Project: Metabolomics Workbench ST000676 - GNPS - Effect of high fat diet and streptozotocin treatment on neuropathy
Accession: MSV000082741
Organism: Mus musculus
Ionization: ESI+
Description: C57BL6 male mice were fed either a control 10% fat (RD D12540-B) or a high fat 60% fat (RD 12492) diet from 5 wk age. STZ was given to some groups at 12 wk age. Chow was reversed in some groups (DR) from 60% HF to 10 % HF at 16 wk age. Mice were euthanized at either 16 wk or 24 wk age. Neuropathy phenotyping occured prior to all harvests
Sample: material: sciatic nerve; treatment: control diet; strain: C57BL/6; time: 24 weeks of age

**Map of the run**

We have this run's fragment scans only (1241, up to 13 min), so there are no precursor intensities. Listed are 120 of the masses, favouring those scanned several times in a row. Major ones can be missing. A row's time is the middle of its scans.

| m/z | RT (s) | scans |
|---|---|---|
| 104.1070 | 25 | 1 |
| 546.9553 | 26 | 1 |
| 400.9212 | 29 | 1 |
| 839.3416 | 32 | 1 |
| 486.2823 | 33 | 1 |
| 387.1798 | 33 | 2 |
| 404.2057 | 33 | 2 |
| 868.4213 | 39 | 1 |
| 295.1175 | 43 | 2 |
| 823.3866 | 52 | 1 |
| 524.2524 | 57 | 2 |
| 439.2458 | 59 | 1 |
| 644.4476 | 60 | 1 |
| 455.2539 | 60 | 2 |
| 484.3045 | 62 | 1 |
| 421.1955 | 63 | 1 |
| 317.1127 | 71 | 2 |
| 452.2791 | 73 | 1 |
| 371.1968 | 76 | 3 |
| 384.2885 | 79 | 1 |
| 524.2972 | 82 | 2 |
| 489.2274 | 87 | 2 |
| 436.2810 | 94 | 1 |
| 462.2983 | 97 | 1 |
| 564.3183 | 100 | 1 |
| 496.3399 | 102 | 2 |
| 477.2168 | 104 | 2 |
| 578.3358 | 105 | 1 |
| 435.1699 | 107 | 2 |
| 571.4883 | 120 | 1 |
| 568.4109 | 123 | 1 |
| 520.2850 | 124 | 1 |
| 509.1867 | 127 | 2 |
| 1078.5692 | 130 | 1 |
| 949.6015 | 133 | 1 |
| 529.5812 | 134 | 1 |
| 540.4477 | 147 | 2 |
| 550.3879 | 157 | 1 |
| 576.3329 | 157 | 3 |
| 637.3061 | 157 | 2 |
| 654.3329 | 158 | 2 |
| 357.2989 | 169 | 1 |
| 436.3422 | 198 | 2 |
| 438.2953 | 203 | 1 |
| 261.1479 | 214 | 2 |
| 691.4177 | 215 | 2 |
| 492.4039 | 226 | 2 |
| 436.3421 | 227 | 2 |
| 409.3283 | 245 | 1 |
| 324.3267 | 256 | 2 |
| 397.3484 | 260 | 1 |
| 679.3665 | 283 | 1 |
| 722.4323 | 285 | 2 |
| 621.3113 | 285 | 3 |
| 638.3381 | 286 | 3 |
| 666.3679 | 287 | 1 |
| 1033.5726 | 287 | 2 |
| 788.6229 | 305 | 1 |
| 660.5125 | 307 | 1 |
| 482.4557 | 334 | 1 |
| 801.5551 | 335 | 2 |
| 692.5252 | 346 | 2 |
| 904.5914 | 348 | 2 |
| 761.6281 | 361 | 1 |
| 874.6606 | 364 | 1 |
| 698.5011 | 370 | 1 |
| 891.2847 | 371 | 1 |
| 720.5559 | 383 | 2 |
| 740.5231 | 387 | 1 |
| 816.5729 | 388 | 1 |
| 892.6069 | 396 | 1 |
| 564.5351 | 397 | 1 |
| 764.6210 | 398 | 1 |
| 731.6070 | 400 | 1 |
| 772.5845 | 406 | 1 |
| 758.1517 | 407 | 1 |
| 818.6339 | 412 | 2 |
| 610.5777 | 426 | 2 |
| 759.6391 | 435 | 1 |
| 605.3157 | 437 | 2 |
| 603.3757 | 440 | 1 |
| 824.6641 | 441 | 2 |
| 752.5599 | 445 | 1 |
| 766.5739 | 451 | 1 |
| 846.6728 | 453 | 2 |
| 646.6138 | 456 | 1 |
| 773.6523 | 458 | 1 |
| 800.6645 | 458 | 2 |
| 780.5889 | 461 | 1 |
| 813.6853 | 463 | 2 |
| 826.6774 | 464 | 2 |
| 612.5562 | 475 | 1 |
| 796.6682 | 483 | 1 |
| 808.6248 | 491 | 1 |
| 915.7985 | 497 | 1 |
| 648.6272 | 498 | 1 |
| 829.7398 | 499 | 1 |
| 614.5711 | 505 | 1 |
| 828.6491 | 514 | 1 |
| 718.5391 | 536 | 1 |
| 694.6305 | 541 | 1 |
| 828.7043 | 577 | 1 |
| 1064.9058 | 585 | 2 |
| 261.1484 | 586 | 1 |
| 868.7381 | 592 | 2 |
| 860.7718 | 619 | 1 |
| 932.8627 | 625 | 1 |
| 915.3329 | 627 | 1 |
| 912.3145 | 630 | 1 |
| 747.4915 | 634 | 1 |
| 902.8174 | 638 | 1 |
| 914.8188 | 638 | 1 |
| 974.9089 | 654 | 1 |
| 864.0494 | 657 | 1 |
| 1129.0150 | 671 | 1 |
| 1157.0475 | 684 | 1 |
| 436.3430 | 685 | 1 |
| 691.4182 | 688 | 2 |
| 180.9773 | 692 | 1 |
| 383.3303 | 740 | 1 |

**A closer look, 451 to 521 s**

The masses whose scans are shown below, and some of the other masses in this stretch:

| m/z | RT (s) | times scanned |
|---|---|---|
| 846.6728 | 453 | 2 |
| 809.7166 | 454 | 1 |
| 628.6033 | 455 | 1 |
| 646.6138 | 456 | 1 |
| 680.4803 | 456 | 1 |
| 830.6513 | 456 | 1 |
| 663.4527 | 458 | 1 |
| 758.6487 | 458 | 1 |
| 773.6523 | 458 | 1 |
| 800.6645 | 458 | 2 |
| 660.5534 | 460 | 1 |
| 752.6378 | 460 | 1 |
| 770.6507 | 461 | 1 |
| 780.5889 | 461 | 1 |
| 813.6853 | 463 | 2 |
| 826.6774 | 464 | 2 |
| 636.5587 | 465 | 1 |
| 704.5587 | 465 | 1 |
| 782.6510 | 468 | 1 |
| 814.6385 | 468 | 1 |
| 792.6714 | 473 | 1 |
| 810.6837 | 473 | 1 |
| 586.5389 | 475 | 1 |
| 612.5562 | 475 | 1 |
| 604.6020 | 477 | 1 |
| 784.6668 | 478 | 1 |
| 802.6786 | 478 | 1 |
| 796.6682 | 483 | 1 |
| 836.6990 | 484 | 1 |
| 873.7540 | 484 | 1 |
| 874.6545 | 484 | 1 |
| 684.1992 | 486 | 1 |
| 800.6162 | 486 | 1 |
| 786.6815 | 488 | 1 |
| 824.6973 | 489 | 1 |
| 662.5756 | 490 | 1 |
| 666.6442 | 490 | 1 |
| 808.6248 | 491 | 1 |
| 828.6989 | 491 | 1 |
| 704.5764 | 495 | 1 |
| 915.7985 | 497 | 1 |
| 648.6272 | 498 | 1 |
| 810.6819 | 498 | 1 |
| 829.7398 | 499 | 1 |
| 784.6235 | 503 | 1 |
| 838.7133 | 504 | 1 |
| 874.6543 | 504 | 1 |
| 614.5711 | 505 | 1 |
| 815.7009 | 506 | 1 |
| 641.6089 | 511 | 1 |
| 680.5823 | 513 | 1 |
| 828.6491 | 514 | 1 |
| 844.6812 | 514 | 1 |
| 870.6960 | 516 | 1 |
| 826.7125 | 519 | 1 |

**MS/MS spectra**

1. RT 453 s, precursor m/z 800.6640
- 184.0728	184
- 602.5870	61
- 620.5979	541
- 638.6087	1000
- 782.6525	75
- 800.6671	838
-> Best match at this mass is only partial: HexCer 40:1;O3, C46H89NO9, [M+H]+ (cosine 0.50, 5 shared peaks). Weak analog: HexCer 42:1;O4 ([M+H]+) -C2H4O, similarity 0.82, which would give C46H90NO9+. Losses from the precursor: C6H10O5 to 638.6087, C6H12O6 to 620.5979.

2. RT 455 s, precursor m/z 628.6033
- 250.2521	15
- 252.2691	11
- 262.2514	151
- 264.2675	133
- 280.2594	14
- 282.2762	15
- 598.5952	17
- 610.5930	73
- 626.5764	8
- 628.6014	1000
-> The ion is C42H78NO2+. A better scan would help confirm this.
Annotated peaks: 628.6014 = C42H78NO2+ precursor; 610.5930 = C42H76NO+ loss of H2O; 282.2762 = C18H36NO+; 264.2675 = C18H34N+; 262.2514 = C18H32N+; 252.2691 = C17H34N+; 250.2521 = C17H32N+

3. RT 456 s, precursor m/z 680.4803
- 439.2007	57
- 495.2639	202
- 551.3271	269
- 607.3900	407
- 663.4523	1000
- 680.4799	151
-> [M+NH4]+ of C42H63O4P; best candidate, uncertain: Tris(2,4-di-tert-butylphenyl)phosphate, CC(C)(C)c1ccc(OP(=O)(Oc2ccc(C(C)(C)C)cc2C(C)(C)C)Oc2ccc(C(C)(C)C)cc2C(C)(C)C)c(C(C)(C)C)c1. Class: Organic phosphoric acids and derivatives.
Chance of each structure for C42H63O4P [M+NH4]+: 0.61 Tris(2,4-di-tert-butylphenyl)phosphate, CC(C)(C)c1ccc(OP(=O)(Oc2ccc(C(C)(C)C)cc2C(C)(C)C)Oc2ccc(C(C)(C)C)cc2C(C)(C)C)c(C(C)(C)C)c1; 0.04 tris(3,5-ditert-butylphenyl) phosphate, CC(C)(C)c1cc(OP(=O)(Oc2cc(C(C)(C)C)cc(C(C)(C)C)c2)Oc2cc(C(C)(C)C)cc(C(C)(C)C)c2)cc(C(C)(C)C)c1; 0.35 not listed
Annotated peaks: 680.4799 = C42H67NO4P+ precursor; 663.4523 = C42H64O4P+ loss of NH3; 607.3900 = C38H56O4P+ loss of C4H11N; 551.3271 = C34H48O4P+; 495.2639 = C30H40O4P+; 439.2007 = C26H32O4P+

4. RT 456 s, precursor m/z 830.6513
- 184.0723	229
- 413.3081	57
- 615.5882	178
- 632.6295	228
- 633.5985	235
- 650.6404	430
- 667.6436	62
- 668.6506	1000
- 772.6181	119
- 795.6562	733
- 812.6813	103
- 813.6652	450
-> Tentatively the lipid HexCer 42:3;O2 (C48H89NO8, [M+Na]+). Another ion of the same compound would help confirm this.
Annotated peaks: 668.6506 = C42H86NO4+; 650.6404 = C42H84NO3+; 633.5985 = C45H77O+

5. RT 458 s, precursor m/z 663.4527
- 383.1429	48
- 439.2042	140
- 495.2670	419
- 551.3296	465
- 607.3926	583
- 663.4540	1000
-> Comes out with scan 3, and together they fit one molecule, C42H63O4P, as [M+NH4]+ there and [M+H]+ here. [M+H]+, C42H63O4P, CC(C)(C)c1ccc(OP(=O)(Oc2ccc(C(C)(C)C)cc2C(C)(C)C)Oc2ccc(C(C)(C)C)cc2C(C)(C)C)c(C(C)(C)C)c1, Tris(2,4-di-tert-butylphenyl)phosphate [level 2]. Belongs to Organic acids and derivatives > Organic phosphoric acids and derivatives.
Annotated peaks: 663.4540 = C42H64O4P+ precursor; 607.3926 = C38H56O4P+ loss of C4H8; 551.3296 = C34H48O4P+; 495.2670 = C30H40O4P+; 439.2042 = C26H32O4P+

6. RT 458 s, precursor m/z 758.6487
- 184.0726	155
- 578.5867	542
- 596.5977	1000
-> Likely the lipid HexCer 38:0;O2 (C44H87NO8, [M+H]+).
Annotated peaks: 596.5977 = C38H78NO3+; 578.5867 = C38H76NO2+

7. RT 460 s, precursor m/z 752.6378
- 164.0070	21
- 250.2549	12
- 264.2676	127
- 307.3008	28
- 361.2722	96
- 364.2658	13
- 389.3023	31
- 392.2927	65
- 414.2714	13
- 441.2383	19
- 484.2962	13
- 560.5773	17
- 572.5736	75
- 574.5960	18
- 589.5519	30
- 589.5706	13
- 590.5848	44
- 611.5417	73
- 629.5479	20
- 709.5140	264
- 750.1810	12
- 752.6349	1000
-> Best ion formula, uncertain: C45H86NO7+. Another ion of the same compound would help confirm this.
Annotated peaks: 752.6349 = C45H86NO7+ precursor; 590.5848 = C39H76NO2+; 589.5706 = C43H73+; 589.5519 = C39H73O3+; 572.5736 = C39H74NO+; 560.5773 = C38H74NO+; 392.2927 = C27H38NO+; 389.3023 = C25H41O3+; 364.2658 = C18H38NO6+; 361.2722 = C23H37O3+; 264.2676 = C18H34N+

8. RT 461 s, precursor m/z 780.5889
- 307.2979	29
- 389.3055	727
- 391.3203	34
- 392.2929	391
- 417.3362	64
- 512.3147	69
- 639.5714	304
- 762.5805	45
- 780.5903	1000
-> Tentatively the lipid PE O-40:5 (C45H82NO7P, [M+H]+).
Annotated peaks: 780.5903 = C45H83NO7P+ precursor; 762.5805 = C45H81NO6P+ loss of H2O; 639.5714 = C43H75O3+; 512.3147 = C27H47NO6P+; 417.3362 = C27H45O3+; 391.3203 = C25H43O3+; 389.3055 = C25H41O3+; 307.2979 = C21H39O+

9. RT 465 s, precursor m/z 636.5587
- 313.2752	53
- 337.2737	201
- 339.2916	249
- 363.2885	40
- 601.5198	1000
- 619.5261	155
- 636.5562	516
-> The ion is C39H74NO5+. Class: Glycerolipids.
Annotated peaks: 636.5562 = C39H74NO5+ precursor; 619.5261 = C39H71O5+ loss of NH3; 601.5198 = C39H69O4+ loss of H2O + NH3; 363.2885 = C23H39O3+; 339.2916 = C24H37N+•; 337.2737 = C21H37O3+

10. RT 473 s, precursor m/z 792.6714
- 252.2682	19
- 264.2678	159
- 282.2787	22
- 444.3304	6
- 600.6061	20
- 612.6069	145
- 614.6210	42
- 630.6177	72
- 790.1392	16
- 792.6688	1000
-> Tentatively the lipid HexCer 42:2;O2 (C48H91NO8, [M+H-H2O]+).
Annotated peaks: 792.6688 = C48H90NO7+ precursor; 630.6177 = C42H80NO2+; 614.6210 = C42H80NO+; 612.6069 = C42H78NO+; 600.6061 = C41H78NO+; 444.3304 = C24H46NO6+; 282.2787 = C18H36NO+; 264.2678 = C18H34N+; 252.2682 = C17H34N+

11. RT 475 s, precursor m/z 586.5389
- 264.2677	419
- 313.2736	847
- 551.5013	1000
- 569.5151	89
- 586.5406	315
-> The ion is C35H72NO5+. Class: Glycerolipids.
Annotated peaks: 586.5406 = C35H72NO5+ precursor; 569.5151 = C35H69O5+ loss of NH3; 551.5013 = C35H67O4+ loss of H2O + NH3; 313.2736 = C19H37O3+; 264.2677 = C18H34N+

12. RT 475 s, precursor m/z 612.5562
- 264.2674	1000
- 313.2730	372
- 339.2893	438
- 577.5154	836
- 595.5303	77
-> The ion is C37H74NO5+. Class: Glycerolipids.
Annotated peaks: 595.5303 = C37H71O5+ loss of NH3; 577.5154 = C37H69O4+ loss of H2O + NH3; 339.2893 = C21H39O3+; 313.2730 = C19H37O3+; 264.2674 = C18H34N+

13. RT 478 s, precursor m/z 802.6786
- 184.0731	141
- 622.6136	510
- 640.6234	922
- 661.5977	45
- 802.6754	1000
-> Likely the lipid HexCer 40:0;O3 (C46H91NO9, [M+H]+).
Annotated peaks: 802.6754 = C46H92NO9+ precursor; 661.5977 = C39H81O7+; 640.6234 = C40H82NO4+; 622.6136 = C40H80NO3+

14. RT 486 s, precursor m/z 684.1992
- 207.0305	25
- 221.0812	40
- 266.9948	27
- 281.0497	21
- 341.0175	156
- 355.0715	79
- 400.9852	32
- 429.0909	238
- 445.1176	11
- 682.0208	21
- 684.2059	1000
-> Likely siloxane background ion.

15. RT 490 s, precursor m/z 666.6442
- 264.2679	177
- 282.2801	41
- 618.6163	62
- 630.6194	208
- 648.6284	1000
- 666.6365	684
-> The ion is C42H84NO4+.
Annotated peaks: 666.6365 = C42H84NO4+ precursor; 648.6284 = C42H82NO3+ loss of H2O; 630.6194 = C42H80NO2+ loss of 2 H2O; 618.6163 = C41H80NO2+ loss of CH4O2; 282.2801 = C18H36NO+; 264.2679 = C18H34N+

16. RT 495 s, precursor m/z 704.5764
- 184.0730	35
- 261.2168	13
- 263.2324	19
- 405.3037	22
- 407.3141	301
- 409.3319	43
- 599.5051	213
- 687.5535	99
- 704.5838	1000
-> The ion is C43H78NO6+. Class: Glycerolipids.
Annotated peaks: 704.5838 = C43H78NO6+ precursor; 687.5535 = C43H75O6+ loss of NH3; 409.3319 = C25H45O4+; 407.3141 = C25H43O4+

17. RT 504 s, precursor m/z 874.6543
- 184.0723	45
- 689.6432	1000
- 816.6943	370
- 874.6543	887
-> The ion is C48H93NO10P+. Class: Glycerophospholipids.
Annotated peaks: 874.6543 = C48H93NO10P+ precursor; 689.6432 = C45H85O4+; 184.0723 = C5H15NO4P+

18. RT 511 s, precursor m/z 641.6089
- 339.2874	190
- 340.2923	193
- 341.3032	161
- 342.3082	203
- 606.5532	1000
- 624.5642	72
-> Ranked ion formulas (unconfirmed): C40H81O5+, score 0.53. Top candidate: [M+H]+ of C40H80O5. If C40H81O5+: assigned ions: 341.3032 C21H41O3+, 339.2874 C21H39O3+.

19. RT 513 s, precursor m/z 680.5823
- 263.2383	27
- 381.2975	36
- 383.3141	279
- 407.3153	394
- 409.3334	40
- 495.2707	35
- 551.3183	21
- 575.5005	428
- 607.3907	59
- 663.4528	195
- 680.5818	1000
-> Best ion formula, uncertain: C41H78NO6+.
Annotated peaks: 680.5818 = C41H78NO6+ precursor; 575.5005 = C37H67O4+; 407.3153 = C25H43O4+; 383.3141 = C23H43O4+; 381.2975 = C23H41O4+

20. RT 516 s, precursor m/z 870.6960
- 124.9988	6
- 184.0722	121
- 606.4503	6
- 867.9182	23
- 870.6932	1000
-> Likely formula C50H96NO8P ([M+H]+, ion C50H97NO8P+). Class: Glycerophospholipids.
Annotated peaks: 870.6932 = C50H97NO8P+ precursor; 606.4503 = C32H65NO7P+; 184.0722 = C5H15NO4P+; 124.9988 = C2H6O4P+

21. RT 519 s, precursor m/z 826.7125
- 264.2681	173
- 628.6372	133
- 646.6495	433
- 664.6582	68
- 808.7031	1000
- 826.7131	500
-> Likely formula C49H95NO8 ([M+H]+, ion C49H96NO8+). Class: Sphingolipids.
Annotated peaks: 826.7131 = C49H96NO8+ precursor; 808.7031 = C49H94NO7+ loss of H2O; 664.6582 = C43H86NO3+; 646.6495 = C43H84NO2+; 628.6372 = C43H82NO+; 264.2681 = C18H34N+

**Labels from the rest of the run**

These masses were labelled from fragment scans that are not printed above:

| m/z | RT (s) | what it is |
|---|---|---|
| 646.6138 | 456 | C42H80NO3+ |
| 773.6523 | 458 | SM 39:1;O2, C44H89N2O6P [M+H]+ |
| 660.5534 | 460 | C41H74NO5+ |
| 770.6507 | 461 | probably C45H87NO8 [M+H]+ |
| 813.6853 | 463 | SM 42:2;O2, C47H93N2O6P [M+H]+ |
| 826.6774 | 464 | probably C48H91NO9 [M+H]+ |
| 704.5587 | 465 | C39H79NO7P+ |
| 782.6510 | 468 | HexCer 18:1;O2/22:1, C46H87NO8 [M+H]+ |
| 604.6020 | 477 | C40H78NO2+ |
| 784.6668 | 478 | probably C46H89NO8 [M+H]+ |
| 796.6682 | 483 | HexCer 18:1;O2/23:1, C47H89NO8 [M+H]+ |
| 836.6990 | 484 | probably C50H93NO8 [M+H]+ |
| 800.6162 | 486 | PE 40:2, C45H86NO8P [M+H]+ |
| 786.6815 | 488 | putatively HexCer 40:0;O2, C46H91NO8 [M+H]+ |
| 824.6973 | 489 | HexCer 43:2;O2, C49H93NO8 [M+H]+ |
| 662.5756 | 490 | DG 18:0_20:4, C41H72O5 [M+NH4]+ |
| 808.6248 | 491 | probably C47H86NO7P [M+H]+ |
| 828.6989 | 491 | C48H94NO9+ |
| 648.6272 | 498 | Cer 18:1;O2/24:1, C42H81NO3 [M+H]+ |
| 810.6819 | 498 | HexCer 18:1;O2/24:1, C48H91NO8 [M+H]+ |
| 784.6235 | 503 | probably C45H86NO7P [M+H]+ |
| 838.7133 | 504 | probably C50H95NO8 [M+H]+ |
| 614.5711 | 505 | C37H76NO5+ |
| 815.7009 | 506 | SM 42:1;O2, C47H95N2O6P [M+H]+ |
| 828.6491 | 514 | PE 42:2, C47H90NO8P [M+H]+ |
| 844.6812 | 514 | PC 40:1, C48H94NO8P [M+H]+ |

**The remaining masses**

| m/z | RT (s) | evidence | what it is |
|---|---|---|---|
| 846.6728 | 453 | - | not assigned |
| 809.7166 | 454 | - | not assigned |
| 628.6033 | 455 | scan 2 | probably C42H78NO2+ |
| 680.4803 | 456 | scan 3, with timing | probably [M+NH4]+ of the molecule that gives 663.4527 (putatively Tris(2,4-di-tert-butylphenyl)phosphate), usually a lab contaminant |
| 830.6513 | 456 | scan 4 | tentatively HexCer 42:3;O2, C48H89NO8 [M+Na]+ |
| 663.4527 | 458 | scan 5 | putatively Tris(2,4-di-tert-butylphenyl)phosphate, C42H63O4P [M+H]+, usually a lab contaminant |
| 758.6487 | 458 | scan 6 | likely HexCer 38:0;O2, C44H87NO8 [M+H]+ |
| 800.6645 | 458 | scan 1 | not assigned |
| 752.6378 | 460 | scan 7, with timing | probably [M+H-H2O]+ of the molecule that gives 770.6507 (C45H87NO8) |
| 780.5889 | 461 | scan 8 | tentatively PE O-40:5, C45H82NO7P [M+H]+ |
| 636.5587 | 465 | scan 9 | C39H74NO5+ |
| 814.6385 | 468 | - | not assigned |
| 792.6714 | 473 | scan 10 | tentatively HexCer 42:2;O2, C48H91NO8 [M+H-H2O]+ |
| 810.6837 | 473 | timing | probably [M+H]+ of the molecule that gives 792.6714 (tentatively HexCer 42:2;O2) |
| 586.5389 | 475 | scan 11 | C35H72NO5+ |
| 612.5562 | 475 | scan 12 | C37H74NO5+ |
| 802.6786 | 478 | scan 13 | likely HexCer 40:0;O3, C46H91NO9 [M+H]+ |
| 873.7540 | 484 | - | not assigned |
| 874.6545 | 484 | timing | probably [M+K]+ of the molecule that gives 836.6990 (C50H93NO8) |
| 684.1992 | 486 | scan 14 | probably a siloxane background ion |
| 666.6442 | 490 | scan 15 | C42H84NO4+ |
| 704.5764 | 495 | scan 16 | C43H78NO6+ |
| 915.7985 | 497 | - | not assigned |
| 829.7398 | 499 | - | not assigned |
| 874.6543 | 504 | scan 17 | C48H93NO10P+ |
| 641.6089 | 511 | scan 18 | not assigned |
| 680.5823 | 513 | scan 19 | tentatively C41H78NO6+ |
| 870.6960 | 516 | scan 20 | probably C50H96NO8P [M+H]+ |
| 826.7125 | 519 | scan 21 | probably C49H95NO8 [M+H]+ |

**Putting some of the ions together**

- At 458 s, 2 masses probably come from one molecule, putatively Tris(2,4-di-tert-butylphenyl)phosphate (C42H63O4P), usually a lab contaminant: 663.4527 [M+H]+ and 680.4803 [M+NH4]+.
- At 461 s, 2 masses probably come from one molecule, C45H87NO8: 770.6507 [M+H]+ and 752.6378 [M+H-H2O]+.
- At 473 s, 2 masses probably come from one molecule, tentatively HexCer 42:2;O2 (C48H91NO8): 792.6714 [M+H-H2O]+ and 810.6837 [M+H]+.
- At 484 s, 2 masses probably come from one molecule, C50H93NO8: 836.6990 [M+H]+ and 874.6545 [M+K]+.